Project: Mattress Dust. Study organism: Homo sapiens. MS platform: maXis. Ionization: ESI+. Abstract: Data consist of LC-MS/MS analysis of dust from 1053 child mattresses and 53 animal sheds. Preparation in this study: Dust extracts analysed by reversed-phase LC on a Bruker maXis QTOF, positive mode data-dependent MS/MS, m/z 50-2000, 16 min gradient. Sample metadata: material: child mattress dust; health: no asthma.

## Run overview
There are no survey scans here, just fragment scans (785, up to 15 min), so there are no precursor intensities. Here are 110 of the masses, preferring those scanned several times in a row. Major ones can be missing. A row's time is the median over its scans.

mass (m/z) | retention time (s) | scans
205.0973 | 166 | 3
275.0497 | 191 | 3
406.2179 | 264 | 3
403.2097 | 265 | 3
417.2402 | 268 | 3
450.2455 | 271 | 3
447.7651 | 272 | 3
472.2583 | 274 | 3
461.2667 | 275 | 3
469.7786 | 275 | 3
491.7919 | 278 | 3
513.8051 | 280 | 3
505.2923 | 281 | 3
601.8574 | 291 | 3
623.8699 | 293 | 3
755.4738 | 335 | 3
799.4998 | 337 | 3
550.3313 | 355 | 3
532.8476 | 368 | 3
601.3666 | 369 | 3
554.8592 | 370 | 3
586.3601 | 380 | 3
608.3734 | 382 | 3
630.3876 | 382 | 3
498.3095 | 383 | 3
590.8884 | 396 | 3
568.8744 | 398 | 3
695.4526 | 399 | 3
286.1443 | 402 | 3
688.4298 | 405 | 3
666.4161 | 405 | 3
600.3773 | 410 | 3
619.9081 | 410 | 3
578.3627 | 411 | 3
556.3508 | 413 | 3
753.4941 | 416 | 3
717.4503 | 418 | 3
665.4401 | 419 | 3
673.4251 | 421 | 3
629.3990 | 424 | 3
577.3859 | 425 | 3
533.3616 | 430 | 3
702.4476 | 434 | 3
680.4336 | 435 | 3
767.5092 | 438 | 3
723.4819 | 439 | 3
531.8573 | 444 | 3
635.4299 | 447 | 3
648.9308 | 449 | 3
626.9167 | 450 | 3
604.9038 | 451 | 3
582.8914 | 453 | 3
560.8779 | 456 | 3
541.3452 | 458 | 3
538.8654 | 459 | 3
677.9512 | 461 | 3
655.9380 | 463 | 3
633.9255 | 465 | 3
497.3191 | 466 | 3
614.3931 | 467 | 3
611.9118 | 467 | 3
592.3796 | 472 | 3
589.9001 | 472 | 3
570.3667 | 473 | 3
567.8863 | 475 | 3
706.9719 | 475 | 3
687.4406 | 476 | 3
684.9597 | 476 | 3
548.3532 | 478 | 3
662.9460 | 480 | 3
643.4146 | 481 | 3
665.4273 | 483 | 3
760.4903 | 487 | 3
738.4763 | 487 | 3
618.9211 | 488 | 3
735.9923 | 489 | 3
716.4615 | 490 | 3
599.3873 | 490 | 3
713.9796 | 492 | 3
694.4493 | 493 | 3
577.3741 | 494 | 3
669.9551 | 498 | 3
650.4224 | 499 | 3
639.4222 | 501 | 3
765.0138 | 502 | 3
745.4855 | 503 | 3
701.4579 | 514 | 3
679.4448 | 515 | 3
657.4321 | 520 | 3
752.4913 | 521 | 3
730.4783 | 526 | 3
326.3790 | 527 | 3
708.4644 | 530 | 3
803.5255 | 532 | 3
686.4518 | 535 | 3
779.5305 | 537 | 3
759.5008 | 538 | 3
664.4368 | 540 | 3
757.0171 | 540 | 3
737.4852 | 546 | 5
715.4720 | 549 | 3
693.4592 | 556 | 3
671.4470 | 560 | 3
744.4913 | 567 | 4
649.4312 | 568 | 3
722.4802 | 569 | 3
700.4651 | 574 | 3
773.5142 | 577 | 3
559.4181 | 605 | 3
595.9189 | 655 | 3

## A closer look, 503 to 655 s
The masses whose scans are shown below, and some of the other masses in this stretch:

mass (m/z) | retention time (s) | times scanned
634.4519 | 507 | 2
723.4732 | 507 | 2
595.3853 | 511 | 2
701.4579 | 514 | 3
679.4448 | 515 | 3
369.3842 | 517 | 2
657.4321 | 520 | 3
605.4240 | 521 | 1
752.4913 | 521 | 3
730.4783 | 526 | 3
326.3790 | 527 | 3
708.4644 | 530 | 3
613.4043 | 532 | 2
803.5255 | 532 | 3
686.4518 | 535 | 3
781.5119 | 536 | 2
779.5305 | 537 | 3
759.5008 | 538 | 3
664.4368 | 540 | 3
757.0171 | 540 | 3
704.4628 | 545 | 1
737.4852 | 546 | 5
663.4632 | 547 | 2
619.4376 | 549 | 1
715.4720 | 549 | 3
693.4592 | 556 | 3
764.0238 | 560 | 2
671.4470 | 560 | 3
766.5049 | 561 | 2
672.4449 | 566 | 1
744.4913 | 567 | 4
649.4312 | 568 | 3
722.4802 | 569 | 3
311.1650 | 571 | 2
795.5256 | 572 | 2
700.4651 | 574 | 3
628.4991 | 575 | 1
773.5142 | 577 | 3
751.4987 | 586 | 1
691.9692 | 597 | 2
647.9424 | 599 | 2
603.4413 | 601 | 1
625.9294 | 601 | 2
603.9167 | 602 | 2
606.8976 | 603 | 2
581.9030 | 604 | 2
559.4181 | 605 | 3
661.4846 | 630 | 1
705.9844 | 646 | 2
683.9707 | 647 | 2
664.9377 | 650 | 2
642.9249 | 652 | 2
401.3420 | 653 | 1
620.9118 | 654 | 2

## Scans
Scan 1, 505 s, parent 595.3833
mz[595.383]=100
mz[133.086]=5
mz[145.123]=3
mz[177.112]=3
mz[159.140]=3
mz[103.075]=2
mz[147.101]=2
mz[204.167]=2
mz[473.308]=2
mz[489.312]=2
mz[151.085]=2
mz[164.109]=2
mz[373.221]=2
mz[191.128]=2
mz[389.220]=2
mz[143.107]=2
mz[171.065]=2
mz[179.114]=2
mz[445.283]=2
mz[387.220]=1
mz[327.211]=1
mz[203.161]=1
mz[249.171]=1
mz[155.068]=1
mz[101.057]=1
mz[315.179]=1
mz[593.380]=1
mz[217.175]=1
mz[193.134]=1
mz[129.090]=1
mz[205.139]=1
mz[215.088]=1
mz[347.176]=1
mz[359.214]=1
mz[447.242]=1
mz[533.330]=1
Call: [M+H]+ of C33H54O9; probably CC(C)CCC(O)C(C)C1C(OC2OC(CO)C(O)C(O)C2O)CC2C3CC=C4CC(O)CCC4(C)C3CC(=O)C21C or a near isomer. A better scan would help confirm this. Estimated probability 0.73.
Annotated peaks: 103.075: C5H11O2+; 129.090: C7H13O2+; 143.107: C8H15O2+; 145.123: C8H17O2+; 159.140: C9H19O2+; 171.065: C8H11O4+; 191.128: C9H19O4+; 215.088: C17H11+; 249.171: C12H25O5+; 315.179: C16H27O6+; 327.211: C25H27+; 373.221: C19H33O7+; 389.220: C19H33O8+; 445.283: C23H41O8+ loss of C10H14O; 473.308: C25H45O8+ loss of C8H10O

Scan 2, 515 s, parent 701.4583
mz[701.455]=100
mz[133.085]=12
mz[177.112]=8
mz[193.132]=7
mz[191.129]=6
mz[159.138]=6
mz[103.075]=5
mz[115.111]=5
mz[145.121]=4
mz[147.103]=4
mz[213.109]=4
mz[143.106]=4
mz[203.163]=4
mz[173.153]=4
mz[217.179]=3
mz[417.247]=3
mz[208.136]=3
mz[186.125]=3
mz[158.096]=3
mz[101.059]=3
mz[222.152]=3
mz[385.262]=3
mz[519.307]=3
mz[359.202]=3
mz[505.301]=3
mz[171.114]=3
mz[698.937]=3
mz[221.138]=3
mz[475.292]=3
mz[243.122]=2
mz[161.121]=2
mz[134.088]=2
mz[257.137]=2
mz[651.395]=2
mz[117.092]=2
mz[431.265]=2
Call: Candidate ion formulas, none certain: C43H59F2N4O2+ 0.19.

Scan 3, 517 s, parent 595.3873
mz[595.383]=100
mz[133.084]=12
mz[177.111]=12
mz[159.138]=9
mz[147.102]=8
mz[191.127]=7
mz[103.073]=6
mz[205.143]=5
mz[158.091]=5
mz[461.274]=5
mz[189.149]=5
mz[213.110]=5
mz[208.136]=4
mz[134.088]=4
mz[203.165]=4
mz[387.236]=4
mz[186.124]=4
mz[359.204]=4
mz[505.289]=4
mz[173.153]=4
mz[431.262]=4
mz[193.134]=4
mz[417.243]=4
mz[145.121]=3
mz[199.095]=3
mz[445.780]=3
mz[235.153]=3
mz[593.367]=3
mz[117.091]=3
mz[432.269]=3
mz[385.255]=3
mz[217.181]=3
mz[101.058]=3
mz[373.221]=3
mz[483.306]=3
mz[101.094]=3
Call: Ion formula probably C33H55O9+. A better scan would help confirm this. Estimated probability 0.55.
Annotated peaks: 101.058: C5H9O2+; 117.091: C6H13O2+; 145.121: C8H17O2+; 159.138: C9H19O2+; 173.153: C10H21O2+; 189.149: C10H21O3+; 191.127: C9H19O4+; 199.095: C10H15O4+; 203.165: C11H23O3+; 205.143: C10H21O4+; 213.110: C11H17O4+; 217.181: C12H25O3+; 235.153: C11H23O5+; 359.204: C18H31O7+; 373.221: C19H33O7+; 385.255: C21H37O6+; 387.236: C20H35O7+; 431.262: C22H39O8+ loss of C11H16O; 461.274: C23H41O9+ loss of C10H14; 483.306: C30H43O5+; 595.383: precursor

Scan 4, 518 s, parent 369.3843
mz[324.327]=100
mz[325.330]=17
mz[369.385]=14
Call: [M+H]+ of C23H48N2O; probably Stearamidopropyl dimethylamine, CCCCCCCCCCCCCCCCCC(=O)NCCCN(C)C or a near isomer. Estimated probability 0.80.
Annotated peaks: 324.327: C21H42NO+ loss of C2H7N; 369.385: precursor

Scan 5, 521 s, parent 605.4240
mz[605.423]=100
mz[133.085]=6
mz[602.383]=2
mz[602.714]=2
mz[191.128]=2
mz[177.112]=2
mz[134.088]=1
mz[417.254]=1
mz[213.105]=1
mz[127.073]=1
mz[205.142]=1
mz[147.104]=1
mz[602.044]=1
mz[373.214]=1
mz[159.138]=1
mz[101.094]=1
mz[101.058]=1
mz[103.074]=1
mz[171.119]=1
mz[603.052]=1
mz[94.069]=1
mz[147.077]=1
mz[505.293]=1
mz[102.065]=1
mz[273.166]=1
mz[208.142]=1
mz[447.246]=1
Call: [M+Na]+ of C30H62O10; probably Polidocanol, CCCCCCCCCCCCOCCOCCOCCOCCOCCOCCOCCOCCOCCO or a near isomer. A better scan would help confirm this. Estimated probability 0.80.
Annotated peaks: 101.058: C5H9O2+; 101.094: C6H13O+; 103.074: C5H11O2+; 127.073: C5H12NaO2+; 159.138: C9H19O2+; 191.128: C9H19O4+; 205.142: C10H21O4+; 505.293: C23H46NaO10+ loss of C7H16; 605.423: precursor

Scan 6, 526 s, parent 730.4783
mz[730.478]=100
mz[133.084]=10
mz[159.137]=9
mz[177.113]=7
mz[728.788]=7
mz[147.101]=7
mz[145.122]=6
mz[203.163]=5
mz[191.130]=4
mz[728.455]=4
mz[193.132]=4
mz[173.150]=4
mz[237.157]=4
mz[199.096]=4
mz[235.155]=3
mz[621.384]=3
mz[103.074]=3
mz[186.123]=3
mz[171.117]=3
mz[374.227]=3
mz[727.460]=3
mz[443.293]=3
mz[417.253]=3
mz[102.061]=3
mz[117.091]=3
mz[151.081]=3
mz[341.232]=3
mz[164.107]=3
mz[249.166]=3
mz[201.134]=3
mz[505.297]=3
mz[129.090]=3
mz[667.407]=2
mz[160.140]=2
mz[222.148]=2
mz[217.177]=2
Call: Candidate ion formulas, none certain: C38H68NO12+ 0.08.

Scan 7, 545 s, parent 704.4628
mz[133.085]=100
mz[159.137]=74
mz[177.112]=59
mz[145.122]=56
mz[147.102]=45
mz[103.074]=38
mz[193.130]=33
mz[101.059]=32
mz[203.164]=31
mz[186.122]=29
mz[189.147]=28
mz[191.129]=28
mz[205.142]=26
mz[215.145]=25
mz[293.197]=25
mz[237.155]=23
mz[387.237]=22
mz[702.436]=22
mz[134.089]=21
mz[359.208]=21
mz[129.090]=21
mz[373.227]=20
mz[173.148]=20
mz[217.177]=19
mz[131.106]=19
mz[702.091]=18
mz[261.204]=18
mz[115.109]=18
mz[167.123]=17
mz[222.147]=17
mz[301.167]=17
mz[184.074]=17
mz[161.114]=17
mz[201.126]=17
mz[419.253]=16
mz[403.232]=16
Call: Candidate ion formulas, none certain: C36H66NO12+ 0.08.

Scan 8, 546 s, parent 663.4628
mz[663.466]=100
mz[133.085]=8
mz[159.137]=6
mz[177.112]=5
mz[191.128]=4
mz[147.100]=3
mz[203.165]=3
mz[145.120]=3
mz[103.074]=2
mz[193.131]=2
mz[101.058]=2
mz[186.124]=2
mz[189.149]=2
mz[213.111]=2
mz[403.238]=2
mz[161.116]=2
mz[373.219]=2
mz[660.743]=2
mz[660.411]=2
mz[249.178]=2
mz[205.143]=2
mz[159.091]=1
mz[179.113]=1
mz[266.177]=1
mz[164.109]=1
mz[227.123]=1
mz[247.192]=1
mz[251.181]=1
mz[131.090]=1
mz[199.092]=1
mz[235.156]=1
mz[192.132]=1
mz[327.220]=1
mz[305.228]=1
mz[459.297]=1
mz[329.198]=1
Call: C33H68NaO11+; most likely C33H68O11 as [M+Na]+. No structure assigned. This ion alone may not settle the call. Estimated probability 0.90.
Annotated peaks: 101.058: C5H9O2+; 103.074: C5H11O2+; 159.137: C9H19O2+; 161.116: C8H17O3+; 189.149: C10H21O3+; 191.128: C9H19O4+; 199.092: C8H16NaO4+; 203.165: C11H23O3+; 205.143: C10H21O4+; 227.123: C10H20NaO4+; 235.156: C11H23O5+; 247.192: C13H27O4+; 251.181: C19H23+; 305.228: C23H29+; 329.198: C17H29O6+; 373.219: C17H34NaO7+; 459.297: C22H44NaO8+; 663.466: precursor

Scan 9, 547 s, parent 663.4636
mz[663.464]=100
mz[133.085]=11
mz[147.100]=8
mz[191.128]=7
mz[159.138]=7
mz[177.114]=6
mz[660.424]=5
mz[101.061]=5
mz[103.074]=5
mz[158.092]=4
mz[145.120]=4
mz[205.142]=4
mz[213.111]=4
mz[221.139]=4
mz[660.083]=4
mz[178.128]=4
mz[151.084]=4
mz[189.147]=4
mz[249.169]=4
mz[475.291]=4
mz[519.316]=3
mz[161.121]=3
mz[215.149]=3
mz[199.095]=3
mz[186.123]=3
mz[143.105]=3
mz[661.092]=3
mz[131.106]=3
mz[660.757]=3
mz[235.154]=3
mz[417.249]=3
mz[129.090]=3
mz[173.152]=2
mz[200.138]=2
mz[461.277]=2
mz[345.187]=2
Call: Tentatively C13-Alcohol-10-ethoxylate, CCCCCCCCCCCCCOCCOCCOCCOCCOCCOCCOCCOCCOCCOCCO or a related isomer (C33H68O11, [M+Na]+). This ion alone may not settle the call. Estimated probability 0.51.
Annotated peaks: 101.061: C5H9O2+; 103.074: C5H11O2+; 129.090: C7H13O2+; 131.106: C7H15O2+; 143.105: C8H15O2+; 159.138: C9H19O2+; 173.152: C10H21O2+; 189.147: C10H21O3+; 191.128: C9H19O4+; 205.142: C10H21O4+; 235.154: C11H23O5+; 249.169: C12H25O5+; 417.249: C19H38NaO8+; 461.277: C21H42NaO9+; 475.291: C22H44NaO9+ loss of C11H24O2; 519.316: C24H48NaO10+ loss of C9H20O; 663.464: precursor

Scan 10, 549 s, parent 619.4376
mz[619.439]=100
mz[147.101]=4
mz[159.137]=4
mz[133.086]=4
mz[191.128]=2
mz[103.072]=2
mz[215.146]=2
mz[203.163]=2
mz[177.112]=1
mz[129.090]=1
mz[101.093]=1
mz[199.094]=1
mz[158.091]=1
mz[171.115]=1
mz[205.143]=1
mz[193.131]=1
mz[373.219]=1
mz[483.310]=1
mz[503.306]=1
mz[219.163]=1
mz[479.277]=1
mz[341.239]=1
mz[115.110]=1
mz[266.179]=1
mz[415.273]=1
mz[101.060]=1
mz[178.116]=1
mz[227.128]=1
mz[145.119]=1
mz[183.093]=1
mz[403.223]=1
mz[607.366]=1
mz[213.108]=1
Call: C31H64NaO10+; most likely C31H64O10 as [M+Na]+. No structure assigned. This ion alone may not settle the call. Estimated probability 0.90.
Annotated peaks: 101.060: C5H9O2+; 129.090: C7H13O2+; 159.137: C9H19O2+; 191.128: C9H19O4+; 203.163: C11H23O3+; 205.143: C10H21O4+; 213.108: C9H18NaO4+; 373.219: C17H34NaO7+; 479.277: C21H44NaO10+ loss of C10H20; 619.439: precursor

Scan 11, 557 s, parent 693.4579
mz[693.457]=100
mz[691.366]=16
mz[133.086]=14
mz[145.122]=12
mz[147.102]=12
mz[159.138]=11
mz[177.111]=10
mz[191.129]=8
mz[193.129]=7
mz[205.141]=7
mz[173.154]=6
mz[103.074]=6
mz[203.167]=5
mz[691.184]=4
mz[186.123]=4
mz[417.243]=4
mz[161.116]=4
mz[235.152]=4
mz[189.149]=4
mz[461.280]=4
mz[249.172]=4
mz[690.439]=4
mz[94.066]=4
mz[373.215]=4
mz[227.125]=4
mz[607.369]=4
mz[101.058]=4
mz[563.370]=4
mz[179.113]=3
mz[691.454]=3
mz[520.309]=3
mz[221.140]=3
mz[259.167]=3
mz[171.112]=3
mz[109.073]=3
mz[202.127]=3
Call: Ion formula probably C34H70KO11+. This ion alone may not settle the call. Estimated probability 0.50.
Annotated peaks: 103.074: C5H11O2+; 145.122: C8H17O2+; 159.138: C9H19O2+; 161.116: C8H17O3+; 173.154: C10H21O2+; 189.149: C10H21O3+; 191.129: C9H19O4+; 205.141: C10H21O4+; 227.125: C12H19O4+; 235.152: C11H23O5+; 249.172: C12H25O5+; 259.167: C17H23O2+; 563.370: C31H56KO6+

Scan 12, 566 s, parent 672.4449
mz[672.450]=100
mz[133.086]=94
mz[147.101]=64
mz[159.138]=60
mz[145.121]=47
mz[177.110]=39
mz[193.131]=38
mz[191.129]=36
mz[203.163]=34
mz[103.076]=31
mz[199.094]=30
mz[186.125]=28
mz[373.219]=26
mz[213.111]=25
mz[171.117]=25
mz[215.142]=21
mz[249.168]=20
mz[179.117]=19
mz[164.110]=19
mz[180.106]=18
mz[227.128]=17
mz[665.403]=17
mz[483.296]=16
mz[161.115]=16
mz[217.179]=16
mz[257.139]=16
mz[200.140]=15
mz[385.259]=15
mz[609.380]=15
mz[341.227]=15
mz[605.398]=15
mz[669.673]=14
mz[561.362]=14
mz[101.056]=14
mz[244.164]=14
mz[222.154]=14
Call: Candidate ion formulas, none certain: C39H62NO8+ 0.28.

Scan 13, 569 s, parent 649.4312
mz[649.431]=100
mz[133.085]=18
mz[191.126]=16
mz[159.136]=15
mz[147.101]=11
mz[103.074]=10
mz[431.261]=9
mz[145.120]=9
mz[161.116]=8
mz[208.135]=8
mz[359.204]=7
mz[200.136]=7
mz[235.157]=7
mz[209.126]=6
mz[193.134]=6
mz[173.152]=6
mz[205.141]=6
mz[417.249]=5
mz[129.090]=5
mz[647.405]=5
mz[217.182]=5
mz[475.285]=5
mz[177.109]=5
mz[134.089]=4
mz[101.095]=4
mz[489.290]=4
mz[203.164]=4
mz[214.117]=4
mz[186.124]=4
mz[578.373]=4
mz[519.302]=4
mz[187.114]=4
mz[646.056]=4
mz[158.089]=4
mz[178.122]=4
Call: Ion formula probably C37H61O9+. Estimated probability 0.52.
Annotated peaks: 101.095: C6H13O+; 103.074: C5H11O2+; 129.090: C7H13O2+; 159.136: C9H19O2+; 161.116: C8H17O3+; 173.152: C10H21O2+; 187.114: C13H15O+; 191.126: C9H19O4+; 203.164: C11H23O3+; 205.141: C10H21O4+; 359.204: C18H31O7+; 417.249: C21H37O8+; 431.261: C22H39O8+; 475.285: C24H43O9+ loss of C13H18; 489.290: C28H41O7+ loss of C9H20O2; 649.431: precursor

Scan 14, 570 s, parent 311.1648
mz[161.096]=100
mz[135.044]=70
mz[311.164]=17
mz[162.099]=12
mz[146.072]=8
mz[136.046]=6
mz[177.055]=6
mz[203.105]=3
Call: C20H22O3, seen as [M+H]+. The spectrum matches Avobenzone, COc1ccc(C(=O)CC(=O)c2ccc(C(C)(C)C)cc2)cc1 (MSI level 2).
Annotated peaks: 135.044: C8H7O2+ methylenedioxybenzyl or methoxybenzoyl; 161.096: C11H13O+ (piece *C(=O)c1ccc(C(C)(C)C)cc1); 177.055: C10H9O3+ (piece *C(=O)CC(=O)c1ccc(OC)cc1); 311.164: precursor

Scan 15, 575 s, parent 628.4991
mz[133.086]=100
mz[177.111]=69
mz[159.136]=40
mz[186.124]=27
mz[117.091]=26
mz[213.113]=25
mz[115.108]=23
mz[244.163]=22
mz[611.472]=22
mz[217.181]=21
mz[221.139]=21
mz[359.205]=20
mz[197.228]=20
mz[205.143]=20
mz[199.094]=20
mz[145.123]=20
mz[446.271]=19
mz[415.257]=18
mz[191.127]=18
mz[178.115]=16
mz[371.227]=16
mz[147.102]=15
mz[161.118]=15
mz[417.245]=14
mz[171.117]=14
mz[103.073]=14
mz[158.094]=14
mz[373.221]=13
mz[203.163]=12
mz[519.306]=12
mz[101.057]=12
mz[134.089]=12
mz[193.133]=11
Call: Tentatively CCCCCCCCCCCCCCOCCOCCOCCOCCOCCOCCOCCOCCOCCO or a related isomer (C32H66O10, [M+NH4]+). Estimated probability 0.50.
Annotated peaks: 117.091: C6H13O2+; 145.123: C8H17O2+; 161.118: C8H17O3+; 171.117: C13H15+; 191.127: C9H19O4+; 197.228: C14H29+; 199.094: C10H15O4+; 203.163: C11H23O3+; 205.143: C10H21O4+; 213.113: C11H17O4+; 217.181: C12H25O3+; 371.227: C16H35O9+; 415.257: C18H39O10+; 611.472: C32H67O10+ loss of NH3
Structure candidates for C32H66O10 [M+NH4]+, most likely first: CCCCCCCCCCCCCCOCCOCCOCCOCCOCCOCCOCCOCCOCCO, p=40%; CCCCCCCCCCCCOCC(C)OCC(C)OCCOCCOCCOCCOCCOCCOCCO, p=7%; CCCCCCCCCCCCOCC(CC)OCCOCCOCCOCCOCCOCCOCCOCCO, p=4%; other, p=49%

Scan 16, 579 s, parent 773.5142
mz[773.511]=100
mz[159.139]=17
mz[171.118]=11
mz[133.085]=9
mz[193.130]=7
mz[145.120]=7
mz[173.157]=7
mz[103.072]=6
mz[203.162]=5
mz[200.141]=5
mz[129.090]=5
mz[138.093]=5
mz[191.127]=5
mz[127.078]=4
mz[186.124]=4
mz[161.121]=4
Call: By mass alone: 159.139 C9H19O2+, 138.093 C8H12NO+.

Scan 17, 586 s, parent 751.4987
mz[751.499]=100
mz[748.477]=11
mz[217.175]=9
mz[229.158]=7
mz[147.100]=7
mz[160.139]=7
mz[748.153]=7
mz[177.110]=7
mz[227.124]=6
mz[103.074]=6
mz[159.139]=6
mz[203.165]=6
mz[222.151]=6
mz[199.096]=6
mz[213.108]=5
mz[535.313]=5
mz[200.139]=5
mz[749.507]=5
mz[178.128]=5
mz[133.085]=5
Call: Ion formula probably C37H76KO12+. This ion alone may not settle the call.

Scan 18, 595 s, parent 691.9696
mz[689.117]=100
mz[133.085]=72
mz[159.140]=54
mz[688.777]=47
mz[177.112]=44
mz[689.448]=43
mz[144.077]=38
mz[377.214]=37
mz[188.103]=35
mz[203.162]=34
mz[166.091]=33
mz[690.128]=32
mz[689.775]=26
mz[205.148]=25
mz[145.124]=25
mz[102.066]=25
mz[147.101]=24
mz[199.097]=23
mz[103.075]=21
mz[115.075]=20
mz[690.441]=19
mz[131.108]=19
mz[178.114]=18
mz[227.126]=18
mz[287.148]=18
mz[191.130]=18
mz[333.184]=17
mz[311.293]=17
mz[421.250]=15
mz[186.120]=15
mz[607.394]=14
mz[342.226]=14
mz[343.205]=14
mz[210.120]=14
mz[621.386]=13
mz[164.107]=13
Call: By mass alone: 159.140 C9H19O2+, 131.108 C7H15O2+.

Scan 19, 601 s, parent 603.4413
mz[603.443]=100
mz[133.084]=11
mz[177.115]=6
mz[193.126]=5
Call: C31H64NaO9+; most likely C31H64O9 as [M+Na]+. No structure assigned. A better scan would help confirm this. Estimated probability 0.73.
Structure candidates for C31H64O9 [M+Na]+, most likely first: CCCCCCCCCCCCCCCOCCOCCOCCOCCOCCOCCOCCOCCO, p=20%; CCCCCCCCCCCCCOCCOCCOCCOCCOCCOCCOCCOCCOCC, p=12%; CCCCCCCCCCCCOCC(C)OCC(C)OCC(C)OCCOCCOCCOCCOCCO, p=3%; other, p=65%

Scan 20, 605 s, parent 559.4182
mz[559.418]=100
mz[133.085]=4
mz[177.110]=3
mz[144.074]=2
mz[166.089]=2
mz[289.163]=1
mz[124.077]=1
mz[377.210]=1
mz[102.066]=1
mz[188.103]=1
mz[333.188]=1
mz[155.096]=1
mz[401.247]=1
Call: C29H60NaO8+; most likely C29H60O8 as [M+Na]+. No structure assigned. Estimated probability 0.71. Class: Organooxygen compounds.
Annotated peaks: 333.188: C14H30NaO7+; 377.210: C16H34NaO8+ loss of C13H26; 401.247: C19H38NaO7+ loss of C10H22O; 559.418: precursor
Structure candidates for C29H60O8 [M+Na]+, most likely first: CCCCCCCCCCCCCOCCOCCOCCOCCOCCOCCOCCOCC, p=36%; CCCCCCCCCCCCCCCOCCOCCOCCOCCOCCOCCOCCO, p=15%; CCCCCCCCCCCCOCCOCCOCCOCCOCCCCCOCCOCCO, p=4%; other, p=45%

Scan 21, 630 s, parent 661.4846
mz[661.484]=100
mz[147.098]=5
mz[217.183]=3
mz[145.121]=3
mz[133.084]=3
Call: The ion is C34H70NaO10+. This ion alone may not settle the call.

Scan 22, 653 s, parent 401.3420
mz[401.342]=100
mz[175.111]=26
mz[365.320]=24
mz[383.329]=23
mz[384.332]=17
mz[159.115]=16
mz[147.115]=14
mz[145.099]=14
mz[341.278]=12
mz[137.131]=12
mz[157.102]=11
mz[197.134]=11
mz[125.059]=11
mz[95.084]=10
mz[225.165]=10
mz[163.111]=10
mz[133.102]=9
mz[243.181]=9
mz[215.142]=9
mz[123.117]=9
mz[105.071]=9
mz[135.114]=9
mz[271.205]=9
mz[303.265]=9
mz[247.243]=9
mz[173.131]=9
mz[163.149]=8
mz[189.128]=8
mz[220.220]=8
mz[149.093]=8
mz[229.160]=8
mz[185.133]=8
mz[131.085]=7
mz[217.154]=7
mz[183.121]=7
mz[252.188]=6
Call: The ion is C27H45O2+. Estimated probability 0.99.
Annotated peaks: 95.084: C7H11+; 105.071: C8H9+; 123.117: C9H15+; 125.059: C7H9O2+; 131.085: C10H11+; 137.131: C10H17+; 147.115: C11H15+; 157.102: C12H13+; 163.111: C11H15O+; 163.149: C12H19+; 173.131: C13H17+; 175.111: C12H15O+; 185.133: C14H17+; 189.128: C13H17O+; 197.134: C15H17+; 215.142: C15H19O+ loss of C12H26O; 229.160: C16H21O+ loss of C11H24O; 247.243: C18H31+ loss of C9H14O2; 271.205: C19H27O+ loss of C8H18O; 303.265: C21H35O+ loss of C6H10O; 365.320: C27H41+ loss of 2 H2O; 383.329: C27H43O+ loss of H2O; 401.342: precursor
Structure candidates for C27H44O2 [M+H]+, most likely first: 7-Oxocholesterol, CC(C)CCCC(C)C1CCC2C3C(=O)C=C4CC(O)CCC4(C)C3CCC12C, p=25%; alfacalcidol, C=C1C(=CC=C2CCCC3(C)C2CCC3C(C)CCCC(C)C)CC(O)CC1O, p=14%; 7-Dehydrocholesterol 5,6-oxide, CC(C)CCCC(C)C1CCC2C3=CC4OC45CC(O)CCC5(C)C3CCC21C, p=4%; other, p=57%

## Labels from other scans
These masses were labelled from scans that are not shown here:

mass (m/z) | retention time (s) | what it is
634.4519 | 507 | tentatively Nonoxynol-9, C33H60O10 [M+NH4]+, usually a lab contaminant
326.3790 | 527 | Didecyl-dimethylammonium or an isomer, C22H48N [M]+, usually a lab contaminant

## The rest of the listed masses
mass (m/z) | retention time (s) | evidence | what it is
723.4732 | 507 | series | probably a PEG-type polymer or detergent, in a series with steps of C2H4O
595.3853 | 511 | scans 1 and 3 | likely CC(C)CCC(O)C(C)C1C(OC2OC(CO)C(O)C(O)C2O)CC2C3CC=C4CC(O)CCC4(C)C3CC(=O)C21C or an isomer, C33H54O9 [M+H]+
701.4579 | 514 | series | probably a PEG-type polymer or detergent, in a series with steps of C2H4O
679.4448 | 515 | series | probably a PEG-type polymer or detergent, in a series with steps of C2H4O
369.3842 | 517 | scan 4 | likely Stearamidopropyl dimethylamine or an isomer, C23H48N2O [M+H]+, usually a lab contaminant
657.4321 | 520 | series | probably a PEG-type polymer or detergent, in a series with steps of C2H4O
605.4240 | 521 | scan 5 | likely Polidocanol or an isomer, C30H62O10 [M+Na]+, usually a lab contaminant
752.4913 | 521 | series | probably a PEG-type polymer or detergent, in a series with steps of C2H4O
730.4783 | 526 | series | probably a PEG-type polymer or detergent, in a series with steps of C2H4O
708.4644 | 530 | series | probably a PEG-type polymer or detergent, in a series with steps of C2H4O
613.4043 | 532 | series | probably a PEG-type polymer or detergent, in a series with steps of C2H4O
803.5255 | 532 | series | probably a PEG-type polymer or detergent, in a series with steps of C2H4O
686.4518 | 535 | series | probably a PEG-type polymer or detergent, in a series with steps of C2H4O
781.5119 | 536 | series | probably a PEG-type polymer or detergent, in a series with steps of C2H4O
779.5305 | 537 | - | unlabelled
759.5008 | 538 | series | probably a PEG-type polymer or detergent, in a series with steps of C2H4O
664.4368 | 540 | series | probably a PEG-type polymer or detergent, in a series with steps of C2H4O
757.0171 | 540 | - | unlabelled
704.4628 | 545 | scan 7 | unlabelled
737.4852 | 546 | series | probably a PEG-type polymer or detergent, in a series with steps of C2H4O
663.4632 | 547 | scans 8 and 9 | tentatively C13-Alcohol-10-ethoxylate or an isomer, C33H68O11 [M+Na]+, usually a lab contaminant
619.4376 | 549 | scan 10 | probably C31H64O10 [M+Na]+
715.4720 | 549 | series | probably a PEG-type polymer or detergent, in a series with steps of C2H4O
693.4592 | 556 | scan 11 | tentatively C34H70KO11+, in a PEG-type series, so probably a contaminant
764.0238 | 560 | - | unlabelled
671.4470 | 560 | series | probably a PEG-type polymer or detergent, in a series with steps of C2H4O
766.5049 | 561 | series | probably a PEG-type polymer or detergent, in a series with steps of C2H4O
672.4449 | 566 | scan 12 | unlabelled
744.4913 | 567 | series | probably a PEG-type polymer or detergent, in a series with steps of C2H4O
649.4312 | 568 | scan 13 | tentatively C37H61O9+, in a PEG-type series, so probably a contaminant
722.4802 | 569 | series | probably a PEG-type polymer or detergent, in a series with steps of C2H4O
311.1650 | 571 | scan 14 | putatively Avobenzone, C20H22O3 [M+H]+
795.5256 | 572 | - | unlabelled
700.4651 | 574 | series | probably a PEG-type polymer or detergent, in a series with steps of C2H4O
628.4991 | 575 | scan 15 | tentatively CCCCCCCCCCCCCCOCCOCCOCCOCCOCCOCCOCCOCCOCCO or an isomer, C32H66O10 [M+NH4]+, usually a lab contaminant
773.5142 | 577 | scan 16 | unlabelled
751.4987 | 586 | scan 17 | tentatively C37H76KO12+
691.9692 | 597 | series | probably a PEG-type polymer or detergent, in a series with steps of C2H4O
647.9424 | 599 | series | probably a PEG-type polymer or detergent, in a series with steps of C2H4O
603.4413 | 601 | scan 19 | probably C31H64O9 [M+Na]+
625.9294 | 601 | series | probably a PEG-type polymer or detergent, in a series with steps of C2H4O
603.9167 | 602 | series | probably a PEG-type polymer or detergent, in a series with steps of C2H4O
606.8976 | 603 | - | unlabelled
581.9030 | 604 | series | probably a PEG-type polymer or detergent, in a series with steps of C2H4O
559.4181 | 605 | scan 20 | probably C29H60O8 [M+Na]+
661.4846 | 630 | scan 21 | probably C34H70NaO10+
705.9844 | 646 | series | probably a PEG-type polymer or detergent, in a series with steps of C2H4O
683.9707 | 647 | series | probably a PEG-type polymer or detergent, in a series with steps of C2H4O
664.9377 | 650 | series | probably a PEG-type polymer or detergent, in a series with steps of C2H4O
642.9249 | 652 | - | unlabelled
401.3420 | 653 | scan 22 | C27H45O2+
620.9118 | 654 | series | probably a PEG-type polymer or detergent, in a series with steps of C2H4O